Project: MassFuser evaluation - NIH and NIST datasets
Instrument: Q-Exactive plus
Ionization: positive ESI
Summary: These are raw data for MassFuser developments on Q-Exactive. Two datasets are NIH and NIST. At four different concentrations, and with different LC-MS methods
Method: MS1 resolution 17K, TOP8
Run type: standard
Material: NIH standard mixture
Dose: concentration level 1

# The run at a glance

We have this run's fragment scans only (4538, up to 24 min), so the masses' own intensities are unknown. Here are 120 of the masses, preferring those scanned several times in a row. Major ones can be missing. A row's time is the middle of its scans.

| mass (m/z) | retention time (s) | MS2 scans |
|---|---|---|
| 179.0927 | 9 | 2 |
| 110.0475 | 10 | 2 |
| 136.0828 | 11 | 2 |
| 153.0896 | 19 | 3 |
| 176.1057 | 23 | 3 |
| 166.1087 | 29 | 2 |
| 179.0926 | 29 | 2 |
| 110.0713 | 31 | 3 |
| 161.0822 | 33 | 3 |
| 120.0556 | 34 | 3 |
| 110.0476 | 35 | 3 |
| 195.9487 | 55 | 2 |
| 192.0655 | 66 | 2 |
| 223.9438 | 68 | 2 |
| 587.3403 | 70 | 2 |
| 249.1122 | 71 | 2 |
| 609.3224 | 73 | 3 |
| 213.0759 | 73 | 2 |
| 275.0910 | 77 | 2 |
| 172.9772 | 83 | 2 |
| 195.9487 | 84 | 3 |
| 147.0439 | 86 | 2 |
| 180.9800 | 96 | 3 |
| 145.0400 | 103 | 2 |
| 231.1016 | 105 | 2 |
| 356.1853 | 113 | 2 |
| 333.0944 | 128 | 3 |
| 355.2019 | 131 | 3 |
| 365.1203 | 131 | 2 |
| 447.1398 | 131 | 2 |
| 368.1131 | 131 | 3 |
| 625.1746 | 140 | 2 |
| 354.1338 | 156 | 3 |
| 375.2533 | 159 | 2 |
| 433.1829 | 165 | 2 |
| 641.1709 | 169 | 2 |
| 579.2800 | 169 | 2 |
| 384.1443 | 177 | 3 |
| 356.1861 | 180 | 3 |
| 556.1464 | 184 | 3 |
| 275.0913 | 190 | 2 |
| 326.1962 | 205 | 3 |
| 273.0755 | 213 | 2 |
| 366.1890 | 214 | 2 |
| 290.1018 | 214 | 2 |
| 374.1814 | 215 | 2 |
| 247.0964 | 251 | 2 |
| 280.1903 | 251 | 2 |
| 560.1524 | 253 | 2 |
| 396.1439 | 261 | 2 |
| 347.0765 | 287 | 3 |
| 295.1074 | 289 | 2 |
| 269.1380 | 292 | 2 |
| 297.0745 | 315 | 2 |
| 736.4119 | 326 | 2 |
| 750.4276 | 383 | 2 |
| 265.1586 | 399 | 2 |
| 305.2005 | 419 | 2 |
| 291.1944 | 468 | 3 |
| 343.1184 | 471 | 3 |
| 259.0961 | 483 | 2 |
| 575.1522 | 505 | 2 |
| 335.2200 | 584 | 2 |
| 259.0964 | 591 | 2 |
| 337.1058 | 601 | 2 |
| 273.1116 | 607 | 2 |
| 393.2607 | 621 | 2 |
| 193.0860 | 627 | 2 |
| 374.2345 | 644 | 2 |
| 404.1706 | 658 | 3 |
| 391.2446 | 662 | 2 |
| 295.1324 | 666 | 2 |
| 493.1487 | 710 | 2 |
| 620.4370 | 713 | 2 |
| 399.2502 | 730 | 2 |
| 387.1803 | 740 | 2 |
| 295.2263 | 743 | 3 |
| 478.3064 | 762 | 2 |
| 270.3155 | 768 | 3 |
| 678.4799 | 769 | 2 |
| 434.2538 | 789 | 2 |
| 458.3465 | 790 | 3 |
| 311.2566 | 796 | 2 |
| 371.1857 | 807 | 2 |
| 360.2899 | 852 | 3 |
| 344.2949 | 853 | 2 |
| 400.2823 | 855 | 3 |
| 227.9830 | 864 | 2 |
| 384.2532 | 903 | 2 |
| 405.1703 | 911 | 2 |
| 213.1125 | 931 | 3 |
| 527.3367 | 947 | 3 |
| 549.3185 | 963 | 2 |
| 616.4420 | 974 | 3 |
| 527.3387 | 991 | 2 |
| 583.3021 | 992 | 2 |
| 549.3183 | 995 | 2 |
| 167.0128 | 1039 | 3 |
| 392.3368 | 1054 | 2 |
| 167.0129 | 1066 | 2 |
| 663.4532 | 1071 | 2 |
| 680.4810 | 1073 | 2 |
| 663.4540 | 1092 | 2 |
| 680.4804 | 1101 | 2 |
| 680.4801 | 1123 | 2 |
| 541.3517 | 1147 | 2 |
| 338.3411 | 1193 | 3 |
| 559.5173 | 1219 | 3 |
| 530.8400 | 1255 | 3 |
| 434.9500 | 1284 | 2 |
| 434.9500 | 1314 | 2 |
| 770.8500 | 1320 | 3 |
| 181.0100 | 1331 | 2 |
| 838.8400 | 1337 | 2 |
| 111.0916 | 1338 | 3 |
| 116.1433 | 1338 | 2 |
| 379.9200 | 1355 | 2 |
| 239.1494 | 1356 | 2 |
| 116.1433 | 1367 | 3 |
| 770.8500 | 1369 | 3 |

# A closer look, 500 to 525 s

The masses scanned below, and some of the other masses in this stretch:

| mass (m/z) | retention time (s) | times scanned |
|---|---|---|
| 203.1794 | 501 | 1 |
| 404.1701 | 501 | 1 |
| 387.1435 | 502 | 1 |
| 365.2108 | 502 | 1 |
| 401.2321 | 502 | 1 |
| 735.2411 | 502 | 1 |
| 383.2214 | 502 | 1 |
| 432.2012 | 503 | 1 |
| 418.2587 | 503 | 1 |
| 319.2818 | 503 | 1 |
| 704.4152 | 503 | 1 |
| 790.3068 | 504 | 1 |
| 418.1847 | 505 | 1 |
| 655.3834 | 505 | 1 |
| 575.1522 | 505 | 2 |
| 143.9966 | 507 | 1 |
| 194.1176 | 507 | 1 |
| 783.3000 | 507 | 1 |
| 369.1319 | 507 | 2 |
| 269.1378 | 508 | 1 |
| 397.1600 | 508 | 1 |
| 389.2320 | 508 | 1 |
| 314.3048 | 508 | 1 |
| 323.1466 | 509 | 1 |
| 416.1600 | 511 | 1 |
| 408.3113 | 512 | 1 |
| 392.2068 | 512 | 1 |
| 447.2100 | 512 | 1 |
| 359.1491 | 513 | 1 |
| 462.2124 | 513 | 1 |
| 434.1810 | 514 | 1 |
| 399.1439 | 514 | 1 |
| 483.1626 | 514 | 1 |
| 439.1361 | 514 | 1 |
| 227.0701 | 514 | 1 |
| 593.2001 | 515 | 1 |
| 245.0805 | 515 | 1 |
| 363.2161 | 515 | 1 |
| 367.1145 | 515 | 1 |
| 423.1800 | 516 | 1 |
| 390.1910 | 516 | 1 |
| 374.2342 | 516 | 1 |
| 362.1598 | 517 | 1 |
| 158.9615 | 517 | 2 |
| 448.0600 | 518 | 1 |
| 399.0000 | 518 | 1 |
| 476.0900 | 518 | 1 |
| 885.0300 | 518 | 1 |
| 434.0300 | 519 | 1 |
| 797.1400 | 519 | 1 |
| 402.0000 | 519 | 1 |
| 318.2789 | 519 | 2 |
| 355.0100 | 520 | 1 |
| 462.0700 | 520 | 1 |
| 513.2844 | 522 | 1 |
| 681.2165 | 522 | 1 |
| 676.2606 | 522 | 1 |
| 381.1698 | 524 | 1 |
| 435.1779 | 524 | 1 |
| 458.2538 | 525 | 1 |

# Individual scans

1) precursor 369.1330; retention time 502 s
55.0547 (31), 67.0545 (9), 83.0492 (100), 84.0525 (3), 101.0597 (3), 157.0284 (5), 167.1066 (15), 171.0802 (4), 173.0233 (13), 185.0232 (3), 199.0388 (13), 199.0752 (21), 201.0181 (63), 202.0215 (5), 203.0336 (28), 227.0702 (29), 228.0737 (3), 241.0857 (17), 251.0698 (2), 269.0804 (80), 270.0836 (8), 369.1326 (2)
The ion is C21H21O6+. Estimated probability 1.00. Class: Coumarins and derivatives.

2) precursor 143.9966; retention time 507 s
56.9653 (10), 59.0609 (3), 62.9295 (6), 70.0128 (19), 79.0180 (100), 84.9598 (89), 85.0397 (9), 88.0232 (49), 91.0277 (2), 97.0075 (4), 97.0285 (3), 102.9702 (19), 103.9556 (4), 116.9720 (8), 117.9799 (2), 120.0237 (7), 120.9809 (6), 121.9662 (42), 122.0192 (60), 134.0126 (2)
Small ions: 79.0180 C5H3O+.

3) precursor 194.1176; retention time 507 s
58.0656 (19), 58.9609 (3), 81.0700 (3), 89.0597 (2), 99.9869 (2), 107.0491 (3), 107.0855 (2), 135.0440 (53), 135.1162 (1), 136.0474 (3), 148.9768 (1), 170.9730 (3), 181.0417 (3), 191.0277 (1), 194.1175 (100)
Tentatively (4-carboxyphenyl)methyl-trimethylazanium, C[N+](C)(C)Cc1ccc(C(=O)O)cc1 (C11H16NO2, [M]+). Estimated probability 0.55.
Candidates for C11H16NO2 [M]+, with the chance of each:
- (4-carboxyphenyl)methyl-trimethylazanium, C[N+](C)(C)Cc1ccc(C(=O)O)cc1 (0.55)
- (3-carboxyphenyl)methyl-trimethylazanium, C[N+](C)(C)Cc1cccc(C(=O)O)c1 (0.06)
- other (0.39)

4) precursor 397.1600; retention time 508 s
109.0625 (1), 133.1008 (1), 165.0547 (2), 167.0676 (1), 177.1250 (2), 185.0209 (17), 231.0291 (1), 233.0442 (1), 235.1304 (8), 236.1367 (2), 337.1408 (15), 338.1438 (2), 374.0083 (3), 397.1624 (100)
C21H26NaO6+; most likely C21H26O6 as [M+Na]+. No structure assigned. Estimated probability 0.99. Class: Coumarins and derivatives.
Candidates for C21H26O6 [M+Na]+, with the chance of each:
- CC(=O)OC(C)(C)C(O)CCC(C)=CCOc1ccc2ccc(=O)oc2c1 (in silico) (0.10)
- CC(=O)OC(CCC(C)=CCOc1ccc2ccc(=O)oc2c1)C(C)(C)O (in silico) (0.09)
- other (0.81)

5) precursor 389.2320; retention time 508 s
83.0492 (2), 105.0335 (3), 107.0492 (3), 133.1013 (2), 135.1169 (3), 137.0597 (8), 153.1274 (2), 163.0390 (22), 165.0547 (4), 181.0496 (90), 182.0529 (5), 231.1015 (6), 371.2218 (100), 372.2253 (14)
C23H33O5+; most likely C23H32O5 as [M+H]+. No structure assigned. Estimated probability 0.92.
Candidates for C23H32O5 [M+H]+, with the chance of each:
- Myrothecisin D, CC1CCC2C(=CCC(O)C2(C)C)C1(C)Cc1c(O)cc(CO)c(C=O)c1O (0.18)
- Mer-NF5003E, CC1CCC2C(C)(C)C(O)CCC2(C)C12Cc1c(O)cc(CO)c(C=O)c1O2 (0.04)
- other (0.78)

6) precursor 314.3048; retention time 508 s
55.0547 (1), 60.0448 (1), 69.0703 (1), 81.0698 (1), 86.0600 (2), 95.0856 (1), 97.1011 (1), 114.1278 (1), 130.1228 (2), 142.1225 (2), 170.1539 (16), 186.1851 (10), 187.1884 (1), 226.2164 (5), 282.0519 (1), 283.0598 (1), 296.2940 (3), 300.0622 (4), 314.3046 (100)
C19H40NO2+ fits the precursor's mass; [M+H]+ of C19H39NO2. Structure not assigned.

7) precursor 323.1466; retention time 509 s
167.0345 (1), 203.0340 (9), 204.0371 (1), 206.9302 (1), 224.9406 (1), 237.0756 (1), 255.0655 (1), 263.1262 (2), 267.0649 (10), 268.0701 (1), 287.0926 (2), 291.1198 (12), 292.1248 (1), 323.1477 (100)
C15H24NaO6+; most likely C15H24O6 as [M+Na]+. No structure assigned.

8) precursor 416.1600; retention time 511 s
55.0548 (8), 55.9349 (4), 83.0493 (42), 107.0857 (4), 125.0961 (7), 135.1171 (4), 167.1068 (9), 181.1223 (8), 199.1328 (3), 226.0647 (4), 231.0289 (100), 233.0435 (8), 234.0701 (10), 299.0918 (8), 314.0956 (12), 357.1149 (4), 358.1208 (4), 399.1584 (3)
C21H23FN3O5+ fits the precursor's mass; [M+H]+ of C21H22FN3O5. Structure not assigned.

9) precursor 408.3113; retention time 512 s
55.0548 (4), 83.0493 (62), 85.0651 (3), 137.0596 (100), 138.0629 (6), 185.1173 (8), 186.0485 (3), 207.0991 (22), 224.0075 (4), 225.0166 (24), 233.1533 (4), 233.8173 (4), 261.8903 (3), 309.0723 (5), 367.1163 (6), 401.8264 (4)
The ion is C24H42NO4+. Estimated probability 0.99.

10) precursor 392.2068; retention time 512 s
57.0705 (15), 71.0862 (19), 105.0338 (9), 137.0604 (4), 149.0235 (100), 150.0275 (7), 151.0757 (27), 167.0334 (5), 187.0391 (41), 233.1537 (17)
Tentative composition C21H30NO6+. Estimated probability 0.70.

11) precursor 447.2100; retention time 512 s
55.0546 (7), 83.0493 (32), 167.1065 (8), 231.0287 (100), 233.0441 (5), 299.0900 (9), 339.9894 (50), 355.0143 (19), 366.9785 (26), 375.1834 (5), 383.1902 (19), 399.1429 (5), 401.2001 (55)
Small ions: 83.0493 C5H7O+, 55.0546 C4H7+.

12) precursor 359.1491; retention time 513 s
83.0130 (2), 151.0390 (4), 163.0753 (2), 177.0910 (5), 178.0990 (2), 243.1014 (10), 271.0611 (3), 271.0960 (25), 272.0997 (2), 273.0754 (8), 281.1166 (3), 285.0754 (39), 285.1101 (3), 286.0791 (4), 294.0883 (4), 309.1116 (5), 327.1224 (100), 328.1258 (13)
Tentatively Aspergillusether B, CC=C(C)c1cc(O)c(C)c(O)c1Oc1cc(O)cc(C)c1C(=O)OC (C20H22O6, [M+H]+). Estimated probability 0.62. Class: Benzene and substituted derivatives.
Candidates for C20H22O6 [M+H]+, with the chance of each:
- Aspergillusether B, CC=C(C)c1cc(O)c(C)c(O)c1Oc1cc(O)cc(C)c1C(=O)OC (0.62)
- other (0.38)

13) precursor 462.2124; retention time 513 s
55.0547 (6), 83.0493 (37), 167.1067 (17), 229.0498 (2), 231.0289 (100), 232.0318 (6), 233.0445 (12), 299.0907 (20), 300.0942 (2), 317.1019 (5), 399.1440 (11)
C24H32NO8+; most likely C24H28O8 as [M+NH4]+. No structure assigned. Estimated probability 0.99. Class: Coumarins and derivatives.
Candidates for C24H28O8 [M+NH4]+, with the chance of each:
- CC=C(C)C(=O)OC(COc1c2occc2c(OC)c2ccc(=O)oc12)C(C)(C)OCC (in silico) (0.20)
- other (0.80)

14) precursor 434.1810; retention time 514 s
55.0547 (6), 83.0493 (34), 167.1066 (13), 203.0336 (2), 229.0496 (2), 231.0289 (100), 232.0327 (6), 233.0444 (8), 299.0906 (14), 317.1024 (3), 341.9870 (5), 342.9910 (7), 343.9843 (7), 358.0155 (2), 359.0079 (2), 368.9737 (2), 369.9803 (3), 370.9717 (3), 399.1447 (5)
[M+NH4]+ of [3-hydroxy-1-(4-methoxy-7-oxofuro[3,2-g]chromen-9-yl)oxy-3-methylbutan-2-yl] (E)-2-methylbut-2-enoate (C22H24O8); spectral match. CC=C(C)C(=O)OC(COc1c2occc2c(OC)c2ccc(=O)oc12)C(C)(C)O. Class: Phenylpropanoids and polyketides / Coumarins and derivatives.

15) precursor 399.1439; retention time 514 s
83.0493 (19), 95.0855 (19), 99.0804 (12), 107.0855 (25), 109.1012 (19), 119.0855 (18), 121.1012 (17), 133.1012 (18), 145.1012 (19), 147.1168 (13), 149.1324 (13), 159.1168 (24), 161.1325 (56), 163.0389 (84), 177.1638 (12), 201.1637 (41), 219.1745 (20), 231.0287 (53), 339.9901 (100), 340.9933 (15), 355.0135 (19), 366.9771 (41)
Tentative composition C22H23O7+. This ion alone may not settle the call. Estimated probability 0.82.

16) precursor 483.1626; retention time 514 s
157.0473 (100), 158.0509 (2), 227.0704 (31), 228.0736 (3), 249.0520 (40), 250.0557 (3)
C24H28NaO9+; most likely C24H28O9 as [M+Na]+. No structure assigned. Estimated probability 0.99. Class: Coumarins and derivatives.

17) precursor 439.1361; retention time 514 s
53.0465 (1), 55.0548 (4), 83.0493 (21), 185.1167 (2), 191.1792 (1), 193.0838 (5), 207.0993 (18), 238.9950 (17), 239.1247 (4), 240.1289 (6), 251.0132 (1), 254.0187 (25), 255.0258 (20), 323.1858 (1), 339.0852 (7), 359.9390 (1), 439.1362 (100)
Appears at about the same time as scan 14, and the two masses fit one molecule, C22H24O8, as [M+NH4]+ there and [M+Na]+ here. The ion is then C22H24NaO8+.
Candidates for C22H24O8 [M+Na]+, with the chance of each:
- CC=C(C)C(=O)OC(COc1c2occc2c(OC)c2ccc(=O)oc12)C(C)(C)O (0.27)
- 7H-Furo[3,2-g][1]benzopyran, 2-butenoic acid deriv., CC=C(C)C(=O)OC(COc1c2ccoc2c(OC)c2oc(=O)ccc12)C(C)(C)O (0.25)
- other (0.48)

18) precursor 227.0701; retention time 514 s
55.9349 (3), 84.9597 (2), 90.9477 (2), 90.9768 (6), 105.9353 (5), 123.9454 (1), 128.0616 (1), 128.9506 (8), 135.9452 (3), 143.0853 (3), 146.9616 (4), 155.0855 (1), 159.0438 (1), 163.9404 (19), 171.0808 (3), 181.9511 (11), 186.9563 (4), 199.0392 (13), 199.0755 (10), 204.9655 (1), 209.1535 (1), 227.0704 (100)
Tentative composition C14H11O3+.

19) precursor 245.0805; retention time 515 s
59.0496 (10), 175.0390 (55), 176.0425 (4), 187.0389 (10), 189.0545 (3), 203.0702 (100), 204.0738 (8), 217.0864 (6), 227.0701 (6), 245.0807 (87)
The ion is C14H13O4+. Estimated probability 1.00. Class: Coumarins and derivatives.

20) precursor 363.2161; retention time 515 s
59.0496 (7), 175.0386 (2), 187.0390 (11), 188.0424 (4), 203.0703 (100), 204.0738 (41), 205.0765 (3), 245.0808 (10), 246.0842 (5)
Tentative composition C21H31O5+. Estimated probability 0.77.

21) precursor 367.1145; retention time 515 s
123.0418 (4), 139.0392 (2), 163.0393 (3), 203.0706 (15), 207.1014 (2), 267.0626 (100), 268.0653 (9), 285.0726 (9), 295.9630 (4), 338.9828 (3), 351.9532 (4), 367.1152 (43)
The ion is C19H20NaO6+. Estimated probability 1.00. Class: Coumarins and derivatives.

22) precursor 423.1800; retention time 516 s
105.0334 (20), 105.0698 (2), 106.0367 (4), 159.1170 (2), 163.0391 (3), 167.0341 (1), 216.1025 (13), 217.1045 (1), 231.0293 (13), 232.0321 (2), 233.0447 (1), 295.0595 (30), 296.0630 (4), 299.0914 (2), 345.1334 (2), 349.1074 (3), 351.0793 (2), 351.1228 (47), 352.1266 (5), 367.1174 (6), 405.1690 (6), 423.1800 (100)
C25H27O6+; most likely C25H26O6 as [M+H]+. No structure assigned. Estimated probability 0.82.

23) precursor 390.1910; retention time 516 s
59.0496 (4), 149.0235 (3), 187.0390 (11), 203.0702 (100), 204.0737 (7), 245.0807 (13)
The ion is C21H28NO6+. Estimated probability 1.00. Class: Coumarins and derivatives.

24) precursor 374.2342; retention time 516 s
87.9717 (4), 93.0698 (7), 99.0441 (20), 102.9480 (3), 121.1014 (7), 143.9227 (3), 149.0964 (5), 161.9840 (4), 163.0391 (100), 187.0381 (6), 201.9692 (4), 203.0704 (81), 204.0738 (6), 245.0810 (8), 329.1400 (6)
Formula candidates: C22H32NO4+ 0.13. Small ions: 149.0964 C10H13O+, 121.1014 C9H13+, 99.0441 C5H7O2+, 93.0698 C7H9+.

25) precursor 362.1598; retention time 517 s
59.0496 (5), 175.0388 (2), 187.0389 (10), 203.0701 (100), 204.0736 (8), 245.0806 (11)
C19H20O6, seen as [M+NH4]+. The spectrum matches Lasepitin, CC=C(C)C(=O)OC1c2c(ccc3ccc(=O)oc23)OC(C)(C)C1O (MSI level 2). (Coumarins and derivatives)

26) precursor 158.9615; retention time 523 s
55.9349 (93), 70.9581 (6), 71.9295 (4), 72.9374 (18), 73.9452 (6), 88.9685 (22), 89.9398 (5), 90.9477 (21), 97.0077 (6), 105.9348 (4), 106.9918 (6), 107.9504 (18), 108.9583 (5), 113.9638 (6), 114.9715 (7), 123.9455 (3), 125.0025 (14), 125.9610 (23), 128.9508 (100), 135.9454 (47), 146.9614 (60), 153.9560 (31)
Likely salt cluster ion. Estimated probability 0.80.

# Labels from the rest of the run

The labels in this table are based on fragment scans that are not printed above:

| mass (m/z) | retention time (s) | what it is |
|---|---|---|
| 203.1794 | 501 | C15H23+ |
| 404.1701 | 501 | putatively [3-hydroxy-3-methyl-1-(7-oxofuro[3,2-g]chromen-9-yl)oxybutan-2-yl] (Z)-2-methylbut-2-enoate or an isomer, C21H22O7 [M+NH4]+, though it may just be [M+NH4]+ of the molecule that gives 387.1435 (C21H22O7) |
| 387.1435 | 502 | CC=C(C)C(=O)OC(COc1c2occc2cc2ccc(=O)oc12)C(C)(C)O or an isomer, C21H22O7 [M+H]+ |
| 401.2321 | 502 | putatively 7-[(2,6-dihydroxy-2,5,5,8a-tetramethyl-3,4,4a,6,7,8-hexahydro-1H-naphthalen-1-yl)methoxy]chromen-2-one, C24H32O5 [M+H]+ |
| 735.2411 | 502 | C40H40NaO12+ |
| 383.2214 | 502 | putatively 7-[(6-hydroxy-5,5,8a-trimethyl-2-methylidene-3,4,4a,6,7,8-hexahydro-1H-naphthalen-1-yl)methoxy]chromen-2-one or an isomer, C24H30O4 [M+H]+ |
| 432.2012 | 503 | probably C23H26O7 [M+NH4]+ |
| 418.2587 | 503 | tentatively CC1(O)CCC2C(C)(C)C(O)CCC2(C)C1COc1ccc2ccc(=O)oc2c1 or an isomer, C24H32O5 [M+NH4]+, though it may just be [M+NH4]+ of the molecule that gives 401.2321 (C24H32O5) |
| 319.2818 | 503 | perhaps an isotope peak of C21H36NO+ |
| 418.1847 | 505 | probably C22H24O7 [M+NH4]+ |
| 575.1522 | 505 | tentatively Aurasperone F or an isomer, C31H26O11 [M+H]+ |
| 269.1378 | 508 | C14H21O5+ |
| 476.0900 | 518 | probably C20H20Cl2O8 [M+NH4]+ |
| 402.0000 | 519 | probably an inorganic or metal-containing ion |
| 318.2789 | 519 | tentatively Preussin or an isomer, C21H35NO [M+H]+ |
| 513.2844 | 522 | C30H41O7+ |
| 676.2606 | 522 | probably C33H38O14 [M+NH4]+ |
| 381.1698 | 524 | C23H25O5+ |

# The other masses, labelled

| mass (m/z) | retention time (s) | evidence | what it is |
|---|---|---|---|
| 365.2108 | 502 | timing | probably [M+H-H2O]+ of the molecule that gives 383.2214 (C24H30O4) |
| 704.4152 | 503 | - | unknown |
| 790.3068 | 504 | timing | probably [2M+NH4]+ of the molecule that gives 387.1435 (C21H22O7) |
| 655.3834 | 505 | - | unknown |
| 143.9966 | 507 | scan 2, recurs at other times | unknown (perhaps background, or a peak's tail) |
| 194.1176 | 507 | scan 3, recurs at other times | tentatively (4-carboxyphenyl)methyl-trimethylazanium, C11H16NO2 [M]+, usually a lab contaminant (perhaps background, or a peak's tail) |
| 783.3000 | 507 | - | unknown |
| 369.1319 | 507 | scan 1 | C21H21O6+ |
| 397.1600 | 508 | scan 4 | probably C21H26O6 [M+Na]+ |
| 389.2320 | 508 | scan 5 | probably C23H32O5 [M+H]+ |
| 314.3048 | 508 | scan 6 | probably C19H39NO2 [M+H]+ |
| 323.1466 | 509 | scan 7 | probably C15H24O6 [M+Na]+ |
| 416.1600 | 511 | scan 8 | probably C21H22FN3O5 [M+H]+ |
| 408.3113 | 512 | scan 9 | C24H42NO4+ |
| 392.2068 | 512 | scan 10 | tentatively C21H30NO6+ |
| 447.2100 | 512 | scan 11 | unknown |
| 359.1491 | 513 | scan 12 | tentatively Aspergillusether B, C20H22O6 [M+H]+ |
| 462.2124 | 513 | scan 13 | probably C24H28O8 [M+NH4]+ |
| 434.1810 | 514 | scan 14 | putatively [3-hydroxy-1-(4-methoxy-7-oxofuro[3,2-g]chromen-9-yl)oxy-3-methylbutan-2-yl] (E)-2-methylbut-2-enoate, C22H24O8 [M+NH4]+ |
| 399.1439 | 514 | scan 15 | tentatively C22H23O7+ |
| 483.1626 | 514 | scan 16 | probably C24H28O9 [M+Na]+ |
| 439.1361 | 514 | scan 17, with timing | probably [M+Na]+ of the molecule that gives 434.1810 (C22H24O8) |
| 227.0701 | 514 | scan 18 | tentatively C14H11O3+ |
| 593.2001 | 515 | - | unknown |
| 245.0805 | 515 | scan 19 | C14H13O4+ |
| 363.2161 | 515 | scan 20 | tentatively C21H31O5+ |
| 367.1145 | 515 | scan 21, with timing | probably [M+Na]+ of the molecule that gives 362.1598 (putatively Lasepitin) |
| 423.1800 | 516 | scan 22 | probably C25H26O6 [M+H]+ |
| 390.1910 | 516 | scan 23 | C21H28NO6+ |
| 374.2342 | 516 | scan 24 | unknown |
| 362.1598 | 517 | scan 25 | putatively Lasepitin, C19H20O6 [M+NH4]+ |
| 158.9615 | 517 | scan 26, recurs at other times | probably a salt cluster ion (perhaps background, or a peak's tail) |
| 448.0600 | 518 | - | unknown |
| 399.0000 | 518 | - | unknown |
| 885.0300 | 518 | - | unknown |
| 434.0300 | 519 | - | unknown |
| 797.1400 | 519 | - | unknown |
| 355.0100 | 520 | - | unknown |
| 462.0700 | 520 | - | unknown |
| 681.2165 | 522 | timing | probably [M+Na]+ of the molecule that gives 676.2606 (C33H38O14) |
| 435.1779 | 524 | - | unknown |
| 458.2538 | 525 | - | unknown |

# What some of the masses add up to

- At 502 s, 2 masses probably come from one molecule, CC=C(C)C(=O)OC(COc1c2occc2cc2ccc(=O)oc12)C(C)(C)O or an isomer (C21H22O7): 387.1435 [M+H]+ and 790.3068 [2M+NH4]+.
- At 502 s, 2 masses probably come from one molecule, putatively 7-[(6-hydroxy-5,5,8a-trimethyl-2-methylidene-3,4,4a,6,7,8-hexahydro-1H-naphthalen-1-yl)methoxy]chromen-2-one or an isomer (C24H30O4): 383.2214 [M+H]+ and 365.2108 [M+H-H2O]+.
- At 514 s, 2 masses probably come from one molecule, putatively [3-hydroxy-1-(4-methoxy-7-oxofuro[3,2-g]chromen-9-yl)oxy-3-methylbutan-2-yl] (E)-2-methylbut-2-enoate (C22H24O8): 434.1810 [M+NH4]+ and 439.1361 [M+Na]+.
- At 517 s, 2 masses probably come from one molecule, putatively Lasepitin (C19H20O6): 362.1598 [M+NH4]+ and 367.1145 [M+Na]+.
- At 522 s, 2 masses probably come from one molecule, C33H38O14: 676.2606 [M+NH4]+ and 681.2165 [M+Na]+.